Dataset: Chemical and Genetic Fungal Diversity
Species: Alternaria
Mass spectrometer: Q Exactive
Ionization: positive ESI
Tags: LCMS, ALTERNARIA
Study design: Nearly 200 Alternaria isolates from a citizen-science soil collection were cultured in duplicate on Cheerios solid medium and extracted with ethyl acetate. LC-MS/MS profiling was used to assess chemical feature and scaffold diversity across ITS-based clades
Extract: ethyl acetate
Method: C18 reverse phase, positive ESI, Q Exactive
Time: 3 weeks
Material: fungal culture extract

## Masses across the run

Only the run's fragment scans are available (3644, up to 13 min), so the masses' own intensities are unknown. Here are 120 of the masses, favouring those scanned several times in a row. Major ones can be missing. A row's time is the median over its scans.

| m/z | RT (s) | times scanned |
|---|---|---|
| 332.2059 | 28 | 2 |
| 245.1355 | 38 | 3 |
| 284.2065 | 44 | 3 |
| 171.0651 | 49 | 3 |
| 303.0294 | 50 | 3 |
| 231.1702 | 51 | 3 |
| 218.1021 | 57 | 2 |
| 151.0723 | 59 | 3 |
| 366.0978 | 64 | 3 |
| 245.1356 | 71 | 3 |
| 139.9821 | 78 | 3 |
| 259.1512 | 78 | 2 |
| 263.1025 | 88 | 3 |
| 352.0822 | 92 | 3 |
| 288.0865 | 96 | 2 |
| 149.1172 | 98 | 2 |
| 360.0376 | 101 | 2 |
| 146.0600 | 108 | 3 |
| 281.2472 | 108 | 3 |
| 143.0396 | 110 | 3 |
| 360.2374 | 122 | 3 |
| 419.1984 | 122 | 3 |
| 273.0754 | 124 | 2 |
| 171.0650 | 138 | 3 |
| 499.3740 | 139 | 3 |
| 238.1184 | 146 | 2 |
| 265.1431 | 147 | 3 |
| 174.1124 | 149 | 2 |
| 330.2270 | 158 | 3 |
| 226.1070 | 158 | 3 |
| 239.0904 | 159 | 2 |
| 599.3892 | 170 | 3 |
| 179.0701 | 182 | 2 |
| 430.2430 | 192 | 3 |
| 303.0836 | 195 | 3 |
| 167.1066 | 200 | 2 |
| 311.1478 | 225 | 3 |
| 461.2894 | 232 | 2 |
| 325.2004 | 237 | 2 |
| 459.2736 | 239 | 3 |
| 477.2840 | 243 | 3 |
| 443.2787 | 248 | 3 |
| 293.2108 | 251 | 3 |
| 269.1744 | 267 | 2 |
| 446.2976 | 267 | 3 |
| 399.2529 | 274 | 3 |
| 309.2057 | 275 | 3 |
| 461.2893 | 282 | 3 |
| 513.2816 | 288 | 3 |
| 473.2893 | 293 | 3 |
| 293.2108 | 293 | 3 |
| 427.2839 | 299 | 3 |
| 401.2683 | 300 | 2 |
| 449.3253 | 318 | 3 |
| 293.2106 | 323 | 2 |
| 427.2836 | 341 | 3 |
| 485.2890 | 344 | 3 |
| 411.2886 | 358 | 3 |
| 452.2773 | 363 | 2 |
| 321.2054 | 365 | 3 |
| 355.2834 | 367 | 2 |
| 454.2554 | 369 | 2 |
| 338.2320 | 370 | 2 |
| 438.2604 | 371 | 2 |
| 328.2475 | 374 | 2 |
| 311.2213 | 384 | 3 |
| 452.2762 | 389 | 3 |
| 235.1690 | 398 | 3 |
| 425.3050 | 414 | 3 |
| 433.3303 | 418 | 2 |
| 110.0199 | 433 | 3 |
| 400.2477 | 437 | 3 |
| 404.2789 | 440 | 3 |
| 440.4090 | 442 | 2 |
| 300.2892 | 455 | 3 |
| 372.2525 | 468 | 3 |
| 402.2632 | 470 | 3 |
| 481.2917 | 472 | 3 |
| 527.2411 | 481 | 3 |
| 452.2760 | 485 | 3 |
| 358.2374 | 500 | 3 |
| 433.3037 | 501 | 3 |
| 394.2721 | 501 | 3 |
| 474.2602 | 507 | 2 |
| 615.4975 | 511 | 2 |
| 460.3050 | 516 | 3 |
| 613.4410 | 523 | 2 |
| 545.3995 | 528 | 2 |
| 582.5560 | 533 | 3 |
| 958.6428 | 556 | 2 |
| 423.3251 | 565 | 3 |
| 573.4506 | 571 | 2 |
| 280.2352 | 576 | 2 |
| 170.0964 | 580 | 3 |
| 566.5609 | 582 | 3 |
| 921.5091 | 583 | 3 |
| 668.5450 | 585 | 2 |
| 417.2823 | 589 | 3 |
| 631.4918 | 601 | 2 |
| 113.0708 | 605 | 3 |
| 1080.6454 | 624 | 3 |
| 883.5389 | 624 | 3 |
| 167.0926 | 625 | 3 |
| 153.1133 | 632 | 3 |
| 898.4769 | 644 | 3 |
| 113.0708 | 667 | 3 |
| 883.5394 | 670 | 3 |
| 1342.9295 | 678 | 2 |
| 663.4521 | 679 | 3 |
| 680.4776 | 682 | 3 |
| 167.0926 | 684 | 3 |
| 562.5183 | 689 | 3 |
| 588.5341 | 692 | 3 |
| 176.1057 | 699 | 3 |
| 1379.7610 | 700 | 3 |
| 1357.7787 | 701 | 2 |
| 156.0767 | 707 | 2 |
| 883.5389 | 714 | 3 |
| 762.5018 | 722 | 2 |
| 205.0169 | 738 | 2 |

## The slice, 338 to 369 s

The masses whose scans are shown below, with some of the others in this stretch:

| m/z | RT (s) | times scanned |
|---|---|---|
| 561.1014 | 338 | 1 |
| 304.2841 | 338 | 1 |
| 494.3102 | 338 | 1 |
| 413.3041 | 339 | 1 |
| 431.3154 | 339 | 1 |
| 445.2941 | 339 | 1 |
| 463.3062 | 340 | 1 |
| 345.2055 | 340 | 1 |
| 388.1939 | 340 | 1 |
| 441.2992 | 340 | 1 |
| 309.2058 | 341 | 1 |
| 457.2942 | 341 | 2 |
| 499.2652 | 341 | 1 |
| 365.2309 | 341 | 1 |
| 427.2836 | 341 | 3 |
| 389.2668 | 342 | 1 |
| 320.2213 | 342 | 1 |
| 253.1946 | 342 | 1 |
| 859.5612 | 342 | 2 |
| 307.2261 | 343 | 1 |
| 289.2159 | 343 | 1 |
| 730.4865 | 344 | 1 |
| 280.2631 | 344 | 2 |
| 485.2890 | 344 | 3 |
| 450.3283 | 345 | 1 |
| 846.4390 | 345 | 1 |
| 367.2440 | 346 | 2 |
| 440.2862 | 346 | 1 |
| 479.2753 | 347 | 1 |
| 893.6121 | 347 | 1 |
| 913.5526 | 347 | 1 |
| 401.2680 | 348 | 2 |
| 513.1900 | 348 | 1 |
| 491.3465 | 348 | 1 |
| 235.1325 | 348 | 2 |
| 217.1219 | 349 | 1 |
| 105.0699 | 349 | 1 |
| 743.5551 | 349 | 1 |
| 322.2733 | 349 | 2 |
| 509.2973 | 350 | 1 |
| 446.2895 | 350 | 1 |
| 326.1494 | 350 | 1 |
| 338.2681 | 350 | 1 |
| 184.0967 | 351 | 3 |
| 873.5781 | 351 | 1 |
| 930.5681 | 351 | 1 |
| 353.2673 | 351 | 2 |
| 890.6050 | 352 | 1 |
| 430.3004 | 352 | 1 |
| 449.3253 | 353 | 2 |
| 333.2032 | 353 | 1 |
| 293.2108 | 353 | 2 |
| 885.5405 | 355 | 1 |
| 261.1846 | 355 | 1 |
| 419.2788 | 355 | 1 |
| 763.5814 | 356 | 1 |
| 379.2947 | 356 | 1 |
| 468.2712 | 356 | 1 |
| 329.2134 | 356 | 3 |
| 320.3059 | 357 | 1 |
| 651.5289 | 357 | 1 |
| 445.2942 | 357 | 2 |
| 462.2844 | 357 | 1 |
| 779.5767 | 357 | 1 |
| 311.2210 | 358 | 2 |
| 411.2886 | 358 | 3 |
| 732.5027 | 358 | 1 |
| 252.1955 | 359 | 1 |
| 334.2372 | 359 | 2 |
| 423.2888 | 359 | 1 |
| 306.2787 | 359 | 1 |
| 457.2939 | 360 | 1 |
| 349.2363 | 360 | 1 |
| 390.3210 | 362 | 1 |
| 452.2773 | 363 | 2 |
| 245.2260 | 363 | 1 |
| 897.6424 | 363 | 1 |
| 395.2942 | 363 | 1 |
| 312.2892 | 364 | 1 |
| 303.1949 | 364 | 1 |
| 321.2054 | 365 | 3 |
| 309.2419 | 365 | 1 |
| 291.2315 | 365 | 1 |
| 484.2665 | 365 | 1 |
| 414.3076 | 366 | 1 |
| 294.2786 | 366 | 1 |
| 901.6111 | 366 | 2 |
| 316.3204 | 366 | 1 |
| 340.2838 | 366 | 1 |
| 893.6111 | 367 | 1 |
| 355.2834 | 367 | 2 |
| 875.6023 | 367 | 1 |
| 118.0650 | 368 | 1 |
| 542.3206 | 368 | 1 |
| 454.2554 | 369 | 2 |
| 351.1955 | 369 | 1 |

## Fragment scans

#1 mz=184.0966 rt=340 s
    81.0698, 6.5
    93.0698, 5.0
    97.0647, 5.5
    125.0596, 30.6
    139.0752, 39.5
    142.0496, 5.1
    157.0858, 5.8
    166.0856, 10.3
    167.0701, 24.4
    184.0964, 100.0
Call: Ion C9H14NO3+, likely [M+H]+ of C9H13NO3; structure open. Confidence 0.93.
Assigned peaks: m/z 184.0964 C9H14NO3+ precursor; m/z 167.0701 C9H11O3+ loss of NH3; m/z 166.0856 C9H12NO2+ loss of H2O; m/z 157.0858 C8H13O3+ loss of HCN; m/z 142.0496 C6H8NO3+ loss of C3H6; m/z 139.0752 C8H11O2+ loss of CH3NO; m/z 125.0596 C7H9O2+ loss of C2H5NO; m/z 97.0647 C6H9O+ loss of C3H5NO2; m/z 93.0698 C7H9+ loss of C2H5NO3; m/z 81.0698 C6H9+
Chance of each structure for C9H13NO3 [M+H]+: 3-Aipta, CC(=O)C1=C(O)C(C(C)C)NC1=O (0.20); other (0.80)

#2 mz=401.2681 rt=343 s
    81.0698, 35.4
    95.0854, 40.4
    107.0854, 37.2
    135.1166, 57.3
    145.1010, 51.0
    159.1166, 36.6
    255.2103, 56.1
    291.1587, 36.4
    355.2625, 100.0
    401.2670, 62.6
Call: Composition C25H37O4+; not identified further. Confidence 1.00.
Assigned peaks: m/z 401.2670 C25H37O4+ precursor; m/z 355.2625 C24H35O2+ loss of CH2O2; m/z 291.1587 C17H23O4+; m/z 255.2103 C19H27+; m/z 159.1166 C12H15+; m/z 145.1010 C11H13+; m/z 135.1166 C10H15+; m/z 107.0854 C8H11+; m/z 95.0854 C7H11+; m/z 81.0698 C6H9+

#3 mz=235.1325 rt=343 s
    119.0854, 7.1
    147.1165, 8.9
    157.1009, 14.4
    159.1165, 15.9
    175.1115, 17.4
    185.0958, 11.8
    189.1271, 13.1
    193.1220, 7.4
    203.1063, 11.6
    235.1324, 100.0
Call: Composition C14H19O3+; not identified further. Confidence 1.00. Likely class: Pyrans.
Assigned peaks: m/z 235.1324 C14H19O3+ precursor; m/z 203.1063 C13H15O2+ loss of CH4O; m/z 193.1220 C12H17O2+ loss of C2H2O; m/z 189.1271 C13H17O+ loss of CH2O2; m/z 185.0958 C13H13O+; m/z 175.1115 C12H15O+ loss of C2H4O2; m/z 159.1165 C12H15+ loss of C2H4O3; m/z 157.1009 C12H13+ loss of C2H6O3; m/z 147.1165 C11H15+ loss of C3H4O3; m/z 119.0854 C9H11+

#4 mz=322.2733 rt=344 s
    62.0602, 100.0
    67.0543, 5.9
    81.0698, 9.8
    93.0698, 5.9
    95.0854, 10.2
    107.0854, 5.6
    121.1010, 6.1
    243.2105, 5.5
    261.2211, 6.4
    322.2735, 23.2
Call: Tentatively the lipid NAE 18:3 (C20H35NO2, [M+H]+). Confidence 0.97.
Assigned peaks: m/z 322.2735 C20H36NO2+ precursor; m/z 261.2211 C18H29O+ loss of C2H7NO; m/z 243.2105 C18H27+; m/z 107.0854 C8H11+; m/z 95.0854 C7H11+; m/z 93.0698 C7H9+; m/z 81.0698 C6H9+; m/z 67.0543 C5H7+; m/z 62.0602 C2H8NO+

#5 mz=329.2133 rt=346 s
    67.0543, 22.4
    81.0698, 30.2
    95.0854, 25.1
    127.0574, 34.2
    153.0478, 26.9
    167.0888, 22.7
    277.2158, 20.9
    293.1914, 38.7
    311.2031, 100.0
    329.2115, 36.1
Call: Tentative composition C18H33O3S+. Confidence 0.76.
Assigned peaks: m/z 329.2115 C18H33O3S+ precursor; m/z 311.2031 C18H31O2S+ loss of H2O; m/z 277.2158 C18H29O2+; m/z 167.0888 C10H15S+; m/z 127.0574 C7H11S+; m/z 95.0854 C7H11+; m/z 81.0698 C6H9+; m/z 67.0543 C5H7+

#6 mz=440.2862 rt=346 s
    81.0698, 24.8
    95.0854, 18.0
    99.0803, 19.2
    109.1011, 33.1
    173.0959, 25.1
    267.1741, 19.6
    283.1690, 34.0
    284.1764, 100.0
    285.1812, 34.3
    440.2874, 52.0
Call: Tentative composition C28H39O4+. What was isolated is the M+1 isotope of that ion. Confidence 0.72.

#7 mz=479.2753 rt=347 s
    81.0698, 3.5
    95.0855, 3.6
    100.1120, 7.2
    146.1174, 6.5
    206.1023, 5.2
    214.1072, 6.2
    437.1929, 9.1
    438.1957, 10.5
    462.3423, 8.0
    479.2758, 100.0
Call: Tentative composition C28H40NaO5+. Another ion of the same compound would help confirm this.

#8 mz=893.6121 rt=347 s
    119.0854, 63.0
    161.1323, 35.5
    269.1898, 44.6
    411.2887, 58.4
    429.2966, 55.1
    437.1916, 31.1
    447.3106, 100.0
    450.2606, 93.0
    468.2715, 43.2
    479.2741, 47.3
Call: The ion at 447.3106 would be the monomer if this is a proton-bound dimer. Fragments with one fitting formula: 161.1323 C12H17+, 119.0854 C9H11+.

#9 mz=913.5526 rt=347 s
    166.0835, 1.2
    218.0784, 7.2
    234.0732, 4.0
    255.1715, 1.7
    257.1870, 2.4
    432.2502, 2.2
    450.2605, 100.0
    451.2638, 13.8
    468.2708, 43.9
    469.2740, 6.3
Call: Tentative composition C52H78N2NaO10+. Confidence 0.83.
Assigned peaks: m/z 468.2708 C26H39NNaO5+; m/z 450.2605 C26H37NNaO4+; m/z 234.0732 C10H13NNaO4+; m/z 218.0784 C10H13NNaO3+

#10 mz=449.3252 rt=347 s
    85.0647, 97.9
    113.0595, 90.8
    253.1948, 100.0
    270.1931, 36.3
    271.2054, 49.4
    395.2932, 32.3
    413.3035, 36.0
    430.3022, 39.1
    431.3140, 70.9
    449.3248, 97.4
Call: Tentative composition C27H45O5+. Confidence 0.59.
Assigned peaks: m/z 449.3248 C27H45O5+ precursor; m/z 431.3140 C27H43O4+ loss of H2O; m/z 413.3035 C27H41O3+ loss of 2 H2O; m/z 395.2932 C27H39O2+ loss of 3 H2O; m/z 271.2054 C19H27O+; m/z 113.0595 C6H9O2+; m/z 85.0647 C5H9O+

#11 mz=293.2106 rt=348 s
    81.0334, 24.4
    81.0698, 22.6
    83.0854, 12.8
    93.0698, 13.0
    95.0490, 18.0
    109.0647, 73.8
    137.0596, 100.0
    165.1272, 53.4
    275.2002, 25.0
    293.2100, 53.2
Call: Composition C18H29O3+; not identified further. Confidence 0.99.
Assigned peaks: m/z 293.2100 C18H29O3+ precursor; m/z 275.2002 C18H27O2+ loss of H2O; m/z 165.1272 C11H17O+; m/z 137.0596 C8H9O2+; m/z 109.0647 C7H9O+; m/z 95.0490 C6H7O+; m/z 93.0698 C7H9+; m/z 83.0854 C6H11+; m/z 81.0698 C6H9+; m/z 81.0334 C5H5O+

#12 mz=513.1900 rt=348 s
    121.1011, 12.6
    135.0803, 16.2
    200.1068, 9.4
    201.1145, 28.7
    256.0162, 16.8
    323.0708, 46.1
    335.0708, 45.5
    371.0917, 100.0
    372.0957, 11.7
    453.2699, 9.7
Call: Fragments with one fitting formula: 135.0803 C9H11O+.

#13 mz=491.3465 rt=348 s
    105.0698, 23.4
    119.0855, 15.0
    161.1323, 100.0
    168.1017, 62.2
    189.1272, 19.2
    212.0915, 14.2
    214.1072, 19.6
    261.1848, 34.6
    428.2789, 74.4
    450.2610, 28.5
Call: Tentative composition C28H47N2O5+. Confidence 0.77.
Assigned peaks: m/z 428.2789 C26H38NO4+; m/z 261.1848 C17H25O2+; m/z 214.1072 C10H16NO4+; m/z 212.0915 C10H14NO4+; m/z 189.1272 C13H17O+; m/z 168.1017 C9H14NO2+; m/z 161.1323 C12H17+; m/z 119.0855 C9H11+; m/z 105.0698 C8H9+

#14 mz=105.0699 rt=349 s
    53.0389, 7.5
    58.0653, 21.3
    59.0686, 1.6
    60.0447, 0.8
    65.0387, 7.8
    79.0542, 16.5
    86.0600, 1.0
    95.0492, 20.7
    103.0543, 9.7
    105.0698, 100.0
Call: Composition C8H9+; not identified further.

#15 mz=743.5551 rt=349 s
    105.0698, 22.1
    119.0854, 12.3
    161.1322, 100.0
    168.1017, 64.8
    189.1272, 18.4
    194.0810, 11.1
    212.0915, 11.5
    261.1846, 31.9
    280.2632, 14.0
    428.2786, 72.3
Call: Formula candidates: C44H75N2O7+ 0.27. Fragments with one fitting formula: 161.1322 C12H17+, 119.0854 C9H11+, 105.0698 C8H9+.

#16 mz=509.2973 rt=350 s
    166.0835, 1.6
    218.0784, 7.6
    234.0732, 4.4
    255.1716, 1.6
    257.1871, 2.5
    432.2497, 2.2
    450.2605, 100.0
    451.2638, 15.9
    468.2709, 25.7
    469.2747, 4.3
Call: Tentative composition C28H42N2NaO5+. Another ion of the same compound would help confirm this. Confidence 0.65.
Assigned peaks: m/z 468.2709 C26H39NNaO5+ loss of C2H3N; m/z 450.2605 C26H37NNaO4+ loss of C2H5NO; m/z 234.0732 C10H13NNaO4+; m/z 218.0784 C10H13NNaO3+

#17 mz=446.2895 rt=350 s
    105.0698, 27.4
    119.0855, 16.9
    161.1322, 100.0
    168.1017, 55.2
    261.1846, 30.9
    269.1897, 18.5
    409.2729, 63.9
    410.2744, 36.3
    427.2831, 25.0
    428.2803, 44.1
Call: Ion C26H40NO5+, likely [M+H]+ of C26H39NO5; structure open. A better scan would help confirm this. Confidence 0.91.
Assigned peaks: m/z 428.2803 C26H38NO4+ loss of H2O; m/z 269.1897 C19H25O+; m/z 261.1846 C17H25O2+; m/z 168.1017 C9H14NO2+; m/z 161.1322 C12H17+; m/z 119.0855 C9H11+; m/z 105.0698 C8H9+

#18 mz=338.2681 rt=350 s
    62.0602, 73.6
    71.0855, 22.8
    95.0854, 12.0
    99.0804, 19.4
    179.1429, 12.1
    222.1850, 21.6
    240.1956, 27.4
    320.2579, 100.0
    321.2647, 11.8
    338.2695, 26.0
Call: Probably NAE 18:3;O, C20H35NO3, as [M+H]+. Confidence 0.82.
Assigned peaks: m/z 338.2695 C20H36NO3+ precursor; m/z 320.2579 C20H34NO2+ loss of H2O; m/z 240.1956 C14H26NO2+ loss of C6H10O; m/z 222.1850 C14H24NO+; m/z 179.1429 C12H19O+; m/z 99.0804 C6H11O+; m/z 95.0854 C7H11+; m/z 71.0855 C5H11+; m/z 62.0602 C2H8NO+

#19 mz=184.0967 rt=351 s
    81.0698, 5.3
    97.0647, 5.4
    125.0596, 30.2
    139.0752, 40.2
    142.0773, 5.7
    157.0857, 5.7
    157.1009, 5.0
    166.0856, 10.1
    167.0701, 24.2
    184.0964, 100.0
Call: Composition C9H14NO3+; not identified further. Confidence 1.00.
Assigned peaks: m/z 184.0964 C9H14NO3+ precursor; m/z 167.0701 C9H11O3+ loss of NH3; m/z 166.0856 C9H12NO2+ loss of H2O; m/z 157.0857 C8H13O3+ loss of HCN; m/z 139.0752 C8H11O2+ loss of CH3NO; m/z 125.0596 C7H9O2+ loss of C2H5NO; m/z 97.0647 C6H9O+ loss of C3H5NO2; m/z 81.0698 C6H9+

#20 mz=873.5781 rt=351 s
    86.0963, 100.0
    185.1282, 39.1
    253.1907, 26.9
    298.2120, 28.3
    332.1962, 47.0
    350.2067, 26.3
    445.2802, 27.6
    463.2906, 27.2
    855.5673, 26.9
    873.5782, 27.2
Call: Mass differences fit H2O to 855.5673. Fragments with one fitting formula: 86.0963 C5H12N+. Often a marker: 86.0963 (leucine or isoleucine immonium); isomers are possible.

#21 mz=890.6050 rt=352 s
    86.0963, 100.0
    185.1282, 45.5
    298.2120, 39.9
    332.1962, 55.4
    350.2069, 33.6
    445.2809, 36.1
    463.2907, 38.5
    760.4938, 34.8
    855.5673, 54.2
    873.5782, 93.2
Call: Mass differences fit NH3 to 873.5782, H2O + NH3 to 855.5673. Fragments with one fitting formula: 86.0963 C5H12N+. Often a marker: 86.0963 (leucine or isoleucine immonium); isomers are possible.

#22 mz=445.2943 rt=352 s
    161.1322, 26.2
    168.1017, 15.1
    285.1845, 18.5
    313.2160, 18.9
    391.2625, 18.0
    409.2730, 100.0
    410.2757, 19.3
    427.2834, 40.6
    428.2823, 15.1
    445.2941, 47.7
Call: Composition C27H41O5+; not identified further. Confidence 0.99.
Assigned peaks: m/z 445.2941 C27H41O5+ precursor; m/z 427.2834 C27H39O4+ loss of H2O; m/z 409.2730 C27H37O3+ loss of 2 H2O; m/z 391.2625 C27H35O2+ loss of 3 H2O; m/z 313.2160 C21H29O2+; m/z 285.1845 C19H25O2+; m/z 161.1322 C12H17+

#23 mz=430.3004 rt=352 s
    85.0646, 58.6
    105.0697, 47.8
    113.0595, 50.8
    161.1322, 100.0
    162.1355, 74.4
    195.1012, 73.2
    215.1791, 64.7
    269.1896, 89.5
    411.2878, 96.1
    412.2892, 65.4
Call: Tentative composition C20H40N5O5+. The call may need more than this one scan. Confidence 0.55.
Assigned peaks: m/z 215.1791 C16H23+; m/z 195.1012 C11H15O3+; m/z 162.1355 C5H16N5O+; m/z 161.1322 C12H17+; m/z 113.0595 C6H9O2+; m/z 105.0697 C8H9+; m/z 85.0646 C5H9O+

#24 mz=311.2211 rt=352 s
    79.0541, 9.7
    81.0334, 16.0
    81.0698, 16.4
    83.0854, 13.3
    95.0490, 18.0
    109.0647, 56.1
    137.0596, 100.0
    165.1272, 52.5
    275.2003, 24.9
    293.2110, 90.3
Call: Composition C18H31O4+; not identified further. Confidence 1.00.
Assigned peaks: m/z 293.2110 C18H29O3+ loss of H2O; m/z 275.2003 C18H27O2+ loss of 2 H2O; m/z 165.1272 C11H17O+; m/z 137.0596 C8H9O2+; m/z 109.0647 C7H9O+; m/z 95.0490 C6H7O+; m/z 83.0854 C6H11+; m/z 81.0698 C6H9+; m/z 81.0334 C5H5O+; m/z 79.0541 C6H7+

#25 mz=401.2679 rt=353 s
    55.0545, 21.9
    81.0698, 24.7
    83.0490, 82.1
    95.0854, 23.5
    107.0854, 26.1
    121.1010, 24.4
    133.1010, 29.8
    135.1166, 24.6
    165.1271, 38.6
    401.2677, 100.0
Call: Composition C25H37O4+; not identified further. Confidence 1.00. Likely class: Prenol lipids.
Assigned peaks: m/z 401.2677 C25H37O4+ precursor; m/z 165.1271 C11H17O+; m/z 135.1166 C10H15+; m/z 133.1010 C10H13+; m/z 107.0854 C8H11+; m/z 95.0854 C7H11+; m/z 83.0490 C5H7O+; m/z 81.0698 C6H9+; m/z 55.0545 C4H7+

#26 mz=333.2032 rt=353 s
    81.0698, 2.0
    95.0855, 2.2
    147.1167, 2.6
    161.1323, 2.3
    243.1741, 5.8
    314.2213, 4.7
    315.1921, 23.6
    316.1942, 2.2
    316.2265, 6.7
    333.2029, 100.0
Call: Ion C18H30NaO4+, likely [M+Na]+ of C18H30O4; structure open. Confidence 0.71.
Assigned peaks: m/z 333.2029 C18H30NaO4+ precursor; m/z 315.1921 C18H28NaO3+ loss of H2O; m/z 243.1741 C17H23O+; m/z 161.1323 C12H17+; m/z 147.1167 C11H15+; m/z 95.0855 C7H11+; m/z 81.0698 C6H9+

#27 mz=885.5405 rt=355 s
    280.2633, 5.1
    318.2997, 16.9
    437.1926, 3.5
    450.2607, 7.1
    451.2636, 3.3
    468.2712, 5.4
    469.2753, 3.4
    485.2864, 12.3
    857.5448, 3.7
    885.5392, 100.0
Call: Mass differences fit CO to 857.5448.

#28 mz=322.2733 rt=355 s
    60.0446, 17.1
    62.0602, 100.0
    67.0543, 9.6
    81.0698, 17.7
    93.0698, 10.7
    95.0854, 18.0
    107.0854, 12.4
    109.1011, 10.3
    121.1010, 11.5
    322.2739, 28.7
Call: Tentatively the lipid NAE 18:3 (C20H35NO2, [M+H]+). Confidence 0.95.
Assigned peaks: m/z 322.2739 C20H36NO2+ precursor; m/z 109.1011 C8H13+; m/z 107.0854 C8H11+; m/z 95.0854 C7H11+; m/z 93.0698 C7H9+; m/z 81.0698 C6H9+; m/z 67.0543 C5H7+; m/z 62.0602 C2H8NO+; m/z 60.0446 C2H6NO+

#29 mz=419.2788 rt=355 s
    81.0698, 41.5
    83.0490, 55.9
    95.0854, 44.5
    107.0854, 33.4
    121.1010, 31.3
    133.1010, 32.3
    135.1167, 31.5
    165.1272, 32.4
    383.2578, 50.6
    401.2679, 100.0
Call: Ion C25H39O5+, likely [M+H]+ of C25H38O5; structure open. Confidence 0.85.
Assigned peaks: m/z 401.2679 C25H37O4+ loss of H2O; m/z 383.2578 C25H35O3+ loss of 2 H2O; m/z 165.1272 C11H17O+; m/z 135.1167 C10H15+; m/z 133.1010 C10H13+; m/z 107.0854 C8H11+; m/z 95.0854 C7H11+; m/z 83.0490 C5H7O+; m/z 81.0698 C6H9+

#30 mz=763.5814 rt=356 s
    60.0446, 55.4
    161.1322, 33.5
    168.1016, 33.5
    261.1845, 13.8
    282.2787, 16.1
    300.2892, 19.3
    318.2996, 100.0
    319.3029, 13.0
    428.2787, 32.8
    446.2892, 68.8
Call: Fragments with one fitting formula: 161.1322 C12H17+, 60.0446 C2H6NO+.

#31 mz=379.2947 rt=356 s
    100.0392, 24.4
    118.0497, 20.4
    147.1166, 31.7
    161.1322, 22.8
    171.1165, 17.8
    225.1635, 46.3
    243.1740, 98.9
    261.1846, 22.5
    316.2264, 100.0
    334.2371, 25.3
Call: Formula candidates: C22H39N2O3+ 0.17. Mass differences fit C2H7N to 334.2371. Fragments with one fitting formula: 171.1165 C13H15+, 161.1322 C12H17+, 147.1166 C11H15+, 118.0497 C4H8NO3+, 100.0392 C4H6NO2+.

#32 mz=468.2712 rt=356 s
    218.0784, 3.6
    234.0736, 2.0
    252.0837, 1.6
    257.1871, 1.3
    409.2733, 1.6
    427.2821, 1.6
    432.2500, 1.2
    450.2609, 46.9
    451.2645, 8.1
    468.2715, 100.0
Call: Tentative composition C26H39NNaO5+. Confidence 0.90.
Assigned peaks: m/z 468.2715 C26H39NNaO5+ precursor; m/z 450.2609 C26H37NNaO4+ loss of H2O; m/z 234.0736 C10H13NNaO4+; m/z 218.0784 C10H13NNaO3+

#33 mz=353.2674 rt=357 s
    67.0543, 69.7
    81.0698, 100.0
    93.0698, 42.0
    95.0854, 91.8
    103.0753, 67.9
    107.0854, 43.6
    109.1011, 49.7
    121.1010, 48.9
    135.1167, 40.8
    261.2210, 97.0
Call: [M+H]+ of MG 18:3, C21H36O4. Confidence 0.93.
Assigned peaks: m/z 261.2210 C18H29O+ loss of C3H8O3; m/z 135.1167 C10H15+; m/z 109.1011 C8H13+; m/z 107.0854 C8H11+; m/z 103.0753 C5H11O2+; m/z 95.0854 C7H11+; m/z 93.0698 C7H9+; m/z 81.0698 C6H9+; m/z 67.0543 C5H7+

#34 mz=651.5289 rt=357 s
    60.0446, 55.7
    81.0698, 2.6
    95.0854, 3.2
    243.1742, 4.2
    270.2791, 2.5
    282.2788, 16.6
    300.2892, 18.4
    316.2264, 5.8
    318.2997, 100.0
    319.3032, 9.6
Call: Tentative composition C38H71N2O6+. Confidence 0.82.
Assigned peaks: m/z 318.2997 C18H40NO3+; m/z 316.2264 C20H30NO2+; m/z 300.2892 C18H38NO2+; m/z 282.2788 C18H36NO+; m/z 243.1742 C17H23O+; m/z 60.0446 C2H6NO+

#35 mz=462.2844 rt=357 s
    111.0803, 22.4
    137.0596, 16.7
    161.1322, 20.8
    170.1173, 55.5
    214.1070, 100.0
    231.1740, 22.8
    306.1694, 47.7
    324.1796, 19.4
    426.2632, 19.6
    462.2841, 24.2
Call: Composition C26H40NO6+; not identified further. Confidence 1.00.
Assigned peaks: m/z 462.2841 C26H40NO6+ precursor; m/z 426.2632 C26H36NO4+ loss of 2 H2O; m/z 324.1796 C17H26NO5+; m/z 306.1694 C17H24NO4+; m/z 231.1740 C16H23O+; m/z 214.1070 C10H16NO4+; m/z 170.1173 C9H16NO2+; m/z 161.1322 C12H17+; m/z 137.0596 C8H9O2+; m/z 111.0803 C7H11O+

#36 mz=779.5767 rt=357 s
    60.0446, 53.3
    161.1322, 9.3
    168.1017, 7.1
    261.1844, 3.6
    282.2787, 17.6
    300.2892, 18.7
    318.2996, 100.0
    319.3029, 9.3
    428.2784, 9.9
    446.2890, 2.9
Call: Fragments with one fitting formula: 161.1322 C12H17+, 60.0446 C2H6NO+.

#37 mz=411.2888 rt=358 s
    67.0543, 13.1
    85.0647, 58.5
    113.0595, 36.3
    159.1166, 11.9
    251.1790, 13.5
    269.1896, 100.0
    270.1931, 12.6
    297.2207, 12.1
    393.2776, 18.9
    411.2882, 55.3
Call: Composition C27H39O3+; not identified further. Confidence 1.00. Likely class: Steroids and steroid derivatives.
Assigned peaks: m/z 411.2882 C27H39O3+ precursor; m/z 393.2776 C27H37O2+ loss of H2O; m/z 297.2207 C21H29O+; m/z 269.1896 C19H25O+; m/z 251.1790 C19H23+; m/z 159.1166 C12H15+; m/z 113.0595 C6H9O2+; m/z 85.0647 C5H9O+; m/z 67.0543 C5H7+

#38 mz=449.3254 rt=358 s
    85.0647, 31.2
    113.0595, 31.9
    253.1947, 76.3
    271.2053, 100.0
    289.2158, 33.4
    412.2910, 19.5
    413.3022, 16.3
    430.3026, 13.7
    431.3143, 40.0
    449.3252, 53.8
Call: Ion C27H45O5+, likely [M+H]+ of C27H44O5; structure open. Confidence 0.96. Likely class: Steroids and steroid derivatives.
Assigned peaks: m/z 449.3252 C27H45O5+ precursor; m/z 431.3143 C27H43O4+ loss of H2O; m/z 289.2158 C19H29O2+; m/z 271.2053 C19H27O+; m/z 113.0595 C6H9O2+; m/z 85.0647 C5H9O+

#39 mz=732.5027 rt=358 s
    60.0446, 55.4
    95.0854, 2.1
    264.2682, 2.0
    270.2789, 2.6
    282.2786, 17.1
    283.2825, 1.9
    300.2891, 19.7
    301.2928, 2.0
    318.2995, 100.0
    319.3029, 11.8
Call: Formula candidates: C42H70NO9+ 0.66. If right, neutral C42H69NO9, [M+H]+. Under C42H70NO9+: assigned ions: 318.2995 C18H40NO3+, 300.2891 C18H38NO2+, 282.2786 C18H36NO+, 60.0446 C2H6NO+.

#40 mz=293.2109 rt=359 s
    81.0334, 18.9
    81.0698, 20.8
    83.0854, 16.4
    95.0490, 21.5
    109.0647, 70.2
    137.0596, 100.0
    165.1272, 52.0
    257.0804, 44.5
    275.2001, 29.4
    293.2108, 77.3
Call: Composition C18H29O3+; not identified further. Confidence 0.99.
Assigned peaks: m/z 293.2108 C18H29O3+ precursor; m/z 275.2001 C18H27O2+ loss of H2O; m/z 165.1272 C11H17O+; m/z 137.0596 C8H9O2+; m/z 109.0647 C7H9O+; m/z 95.0490 C6H7O+; m/z 83.0854 C6H11+; m/z 81.0698 C6H9+; m/z 81.0334 C5H5O+

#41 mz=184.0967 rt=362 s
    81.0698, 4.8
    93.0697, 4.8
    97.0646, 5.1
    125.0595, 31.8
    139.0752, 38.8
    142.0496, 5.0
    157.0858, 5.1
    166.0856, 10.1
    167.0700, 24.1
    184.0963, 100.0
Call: Ion C9H14NO3+, likely [M+H]+ of C9H13NO3; structure open. Confidence 0.93.
Assigned peaks: m/z 184.0963 C9H14NO3+ precursor; m/z 167.0700 C9H11O3+ loss of NH3; m/z 166.0856 C9H12NO2+ loss of H2O; m/z 157.0858 C8H13O3+ loss of HCN; m/z 142.0496 C6H8NO3+ loss of C3H6; m/z 139.0752 C8H11O2+ loss of CH3NO; m/z 125.0595 C7H9O2+ loss of C2H5NO; m/z 97.0646 C6H9O+ loss of C3H5NO2; m/z 93.0697 C7H9+ loss of C2H5NO3; m/z 81.0698 C6H9+
Chance of each structure for C9H13NO3 [M+H]+: 3-Aipta, CC(=O)C1=C(O)C(C(C)C)NC1=O (0.20); other (0.80)

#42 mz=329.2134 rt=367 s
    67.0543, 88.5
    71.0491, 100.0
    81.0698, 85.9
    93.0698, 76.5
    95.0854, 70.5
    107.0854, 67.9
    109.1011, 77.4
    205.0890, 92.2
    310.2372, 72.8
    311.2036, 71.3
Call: Tentative composition C18H33O3S+. The call may need more than this one scan. Confidence 0.55.
Assigned peaks: m/z 311.2036 C18H31O2S+ loss of H2O; m/z 205.0890 C9H17O3S+; m/z 109.1011 C8H13+; m/z 107.0854 C8H11+; m/z 95.0854 C7H11+; m/z 93.0698 C7H9+; m/z 81.0698 C6H9+; m/z 71.0491 C4H7O+; m/z 67.0543 C5H7+

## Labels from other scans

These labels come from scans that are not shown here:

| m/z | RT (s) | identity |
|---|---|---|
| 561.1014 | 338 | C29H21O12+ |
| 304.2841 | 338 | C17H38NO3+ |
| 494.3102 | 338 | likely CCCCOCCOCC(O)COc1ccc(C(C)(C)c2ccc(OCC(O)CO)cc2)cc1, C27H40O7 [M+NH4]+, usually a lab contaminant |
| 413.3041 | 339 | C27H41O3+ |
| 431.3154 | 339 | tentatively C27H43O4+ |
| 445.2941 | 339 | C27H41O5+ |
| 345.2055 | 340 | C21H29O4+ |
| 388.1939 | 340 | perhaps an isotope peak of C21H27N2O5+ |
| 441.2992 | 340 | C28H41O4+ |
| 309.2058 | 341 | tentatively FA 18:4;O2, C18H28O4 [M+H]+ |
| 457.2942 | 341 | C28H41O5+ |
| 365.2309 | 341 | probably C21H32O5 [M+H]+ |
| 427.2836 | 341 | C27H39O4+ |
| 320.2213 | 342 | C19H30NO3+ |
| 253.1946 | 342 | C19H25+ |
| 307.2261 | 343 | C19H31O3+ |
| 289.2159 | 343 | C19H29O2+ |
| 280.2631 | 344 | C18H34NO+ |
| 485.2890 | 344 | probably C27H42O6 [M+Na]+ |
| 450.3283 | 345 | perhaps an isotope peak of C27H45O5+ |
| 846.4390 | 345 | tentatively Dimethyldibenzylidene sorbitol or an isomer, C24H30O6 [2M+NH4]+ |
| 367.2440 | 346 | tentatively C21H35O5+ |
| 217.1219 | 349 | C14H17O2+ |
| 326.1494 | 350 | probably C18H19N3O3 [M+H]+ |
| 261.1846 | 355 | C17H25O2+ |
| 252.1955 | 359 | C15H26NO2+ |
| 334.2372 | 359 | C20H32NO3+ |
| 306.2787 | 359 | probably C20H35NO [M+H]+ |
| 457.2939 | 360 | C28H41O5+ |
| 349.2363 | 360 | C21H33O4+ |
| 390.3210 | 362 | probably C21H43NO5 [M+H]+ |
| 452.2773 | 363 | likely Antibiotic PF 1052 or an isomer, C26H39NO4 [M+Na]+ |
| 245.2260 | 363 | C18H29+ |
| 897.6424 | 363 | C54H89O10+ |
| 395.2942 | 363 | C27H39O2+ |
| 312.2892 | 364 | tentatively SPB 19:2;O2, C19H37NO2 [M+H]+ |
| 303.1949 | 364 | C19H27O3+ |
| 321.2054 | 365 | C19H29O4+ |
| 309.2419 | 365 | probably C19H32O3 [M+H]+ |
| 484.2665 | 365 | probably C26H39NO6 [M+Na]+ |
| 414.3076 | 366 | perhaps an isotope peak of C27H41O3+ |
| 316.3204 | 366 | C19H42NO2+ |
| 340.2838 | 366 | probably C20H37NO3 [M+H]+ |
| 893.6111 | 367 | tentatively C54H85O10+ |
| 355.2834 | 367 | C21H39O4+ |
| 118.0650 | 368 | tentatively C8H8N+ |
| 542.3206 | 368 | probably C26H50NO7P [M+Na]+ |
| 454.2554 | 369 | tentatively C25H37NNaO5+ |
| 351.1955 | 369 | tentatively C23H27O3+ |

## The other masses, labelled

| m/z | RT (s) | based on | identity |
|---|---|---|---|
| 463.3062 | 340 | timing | probably [M+H]+ of the molecule that gives 485.2890 (C27H42O6) |
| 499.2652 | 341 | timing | probably [M+Na]+ of the molecule that gives 494.3102 (C27H40O7), usually a lab contaminant |
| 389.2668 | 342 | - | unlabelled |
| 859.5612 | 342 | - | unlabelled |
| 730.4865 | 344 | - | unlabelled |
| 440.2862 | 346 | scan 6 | perhaps an isotope peak of C28H39O4+ |
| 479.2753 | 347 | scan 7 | tentatively C28H40NaO5+ |
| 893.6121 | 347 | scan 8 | unlabelled |
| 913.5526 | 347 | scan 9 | tentatively C52H78N2NaO10+ |
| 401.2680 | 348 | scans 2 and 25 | C25H37O4+ |
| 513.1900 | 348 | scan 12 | unlabelled |
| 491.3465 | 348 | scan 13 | tentatively C28H47N2O5+ |
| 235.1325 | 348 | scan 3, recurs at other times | C14H19O3+ (perhaps background, or a peak's tail) |
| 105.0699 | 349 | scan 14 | probably C8H9+ |
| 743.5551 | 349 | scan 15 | unlabelled |
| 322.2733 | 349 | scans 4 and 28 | tentatively NAE 18:3, C20H35NO2 [M+H]+ |
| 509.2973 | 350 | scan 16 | tentatively C28H42N2NaO5+ |
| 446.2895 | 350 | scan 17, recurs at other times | probably C26H39NO5 [M+H]+ (perhaps background, or a peak's tail) |
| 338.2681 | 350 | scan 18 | likely NAE 18:3;O, C20H35NO3 [M+H]+ |
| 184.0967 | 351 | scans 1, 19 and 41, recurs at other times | probably C9H13NO3 [M+H]+ (perhaps background, or a peak's tail) |
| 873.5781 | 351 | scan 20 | unlabelled |
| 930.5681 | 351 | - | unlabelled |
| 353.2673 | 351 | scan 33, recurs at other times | MG 18:3, C21H36O4 [M+H]+ (perhaps background, or a peak's tail) |
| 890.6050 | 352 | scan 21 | unlabelled |
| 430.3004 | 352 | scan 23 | tentatively C20H40N5O5+ |
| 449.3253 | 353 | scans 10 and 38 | probably C27H44O5 [M+H]+ |
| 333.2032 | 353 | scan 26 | probably C18H30O4 [M+Na]+ |
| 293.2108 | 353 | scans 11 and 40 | C18H29O3+ |
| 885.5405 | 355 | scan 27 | unlabelled |
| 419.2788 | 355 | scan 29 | probably C25H38O5 [M+H]+ |
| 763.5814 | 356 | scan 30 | unlabelled |
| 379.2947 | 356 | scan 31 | unlabelled |
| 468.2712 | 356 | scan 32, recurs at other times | tentatively C26H39NNaO5+ (perhaps background, or a peak's tail) |
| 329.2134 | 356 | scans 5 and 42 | tentatively C18H33O3S+ |
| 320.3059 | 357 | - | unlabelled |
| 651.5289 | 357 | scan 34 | tentatively C38H71N2O6+ |
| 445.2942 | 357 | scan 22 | C27H41O5+ |
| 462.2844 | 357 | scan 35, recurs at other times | C26H40NO6+ (perhaps background, or a peak's tail) |
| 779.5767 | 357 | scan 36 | unlabelled |
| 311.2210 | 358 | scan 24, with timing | probably [M+H]+ of the molecule that gives 333.2032 (C18H30O4) |
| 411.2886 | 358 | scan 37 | C27H39O3+ |
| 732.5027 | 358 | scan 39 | unlabelled |
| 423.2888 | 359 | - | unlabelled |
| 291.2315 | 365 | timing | probably [M+H-H2O]+ of the molecule that gives 309.2419 (C19H32O3) |
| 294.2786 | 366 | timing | probably [M+H-H2O]+ of the molecule that gives 312.2892 (tentatively SPB 19:2;O2) |
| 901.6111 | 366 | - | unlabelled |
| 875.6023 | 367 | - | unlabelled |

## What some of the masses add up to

- At 338 s, 2 masses probably come from one molecule, likely CCCCOCCOCC(O)COc1ccc(C(C)(C)c2ccc(OCC(O)CO)cc2)cc1 (C27H40O7), usually a lab contaminant: 494.3102 [M+NH4]+ and 499.2652 [M+Na]+.
- At 344 s, 2 masses probably come from one molecule, C27H42O6: 485.2890 [M+Na]+ and 463.3062 [M+H]+.
- At 353 s, 2 masses probably come from one molecule, C18H30O4: 333.2032 [M+Na]+ and 311.2210 [M+H]+.
- At 364 s, 2 masses probably come from one molecule, tentatively SPB 19:2;O2 (C19H37NO2): 312.2892 [M+H]+ and 294.2786 [M+H-H2O]+.
- At 365 s, 2 masses probably come from one molecule, C19H32O3: 309.2419 [M+H]+ and 291.2315 [M+H-H2O]+.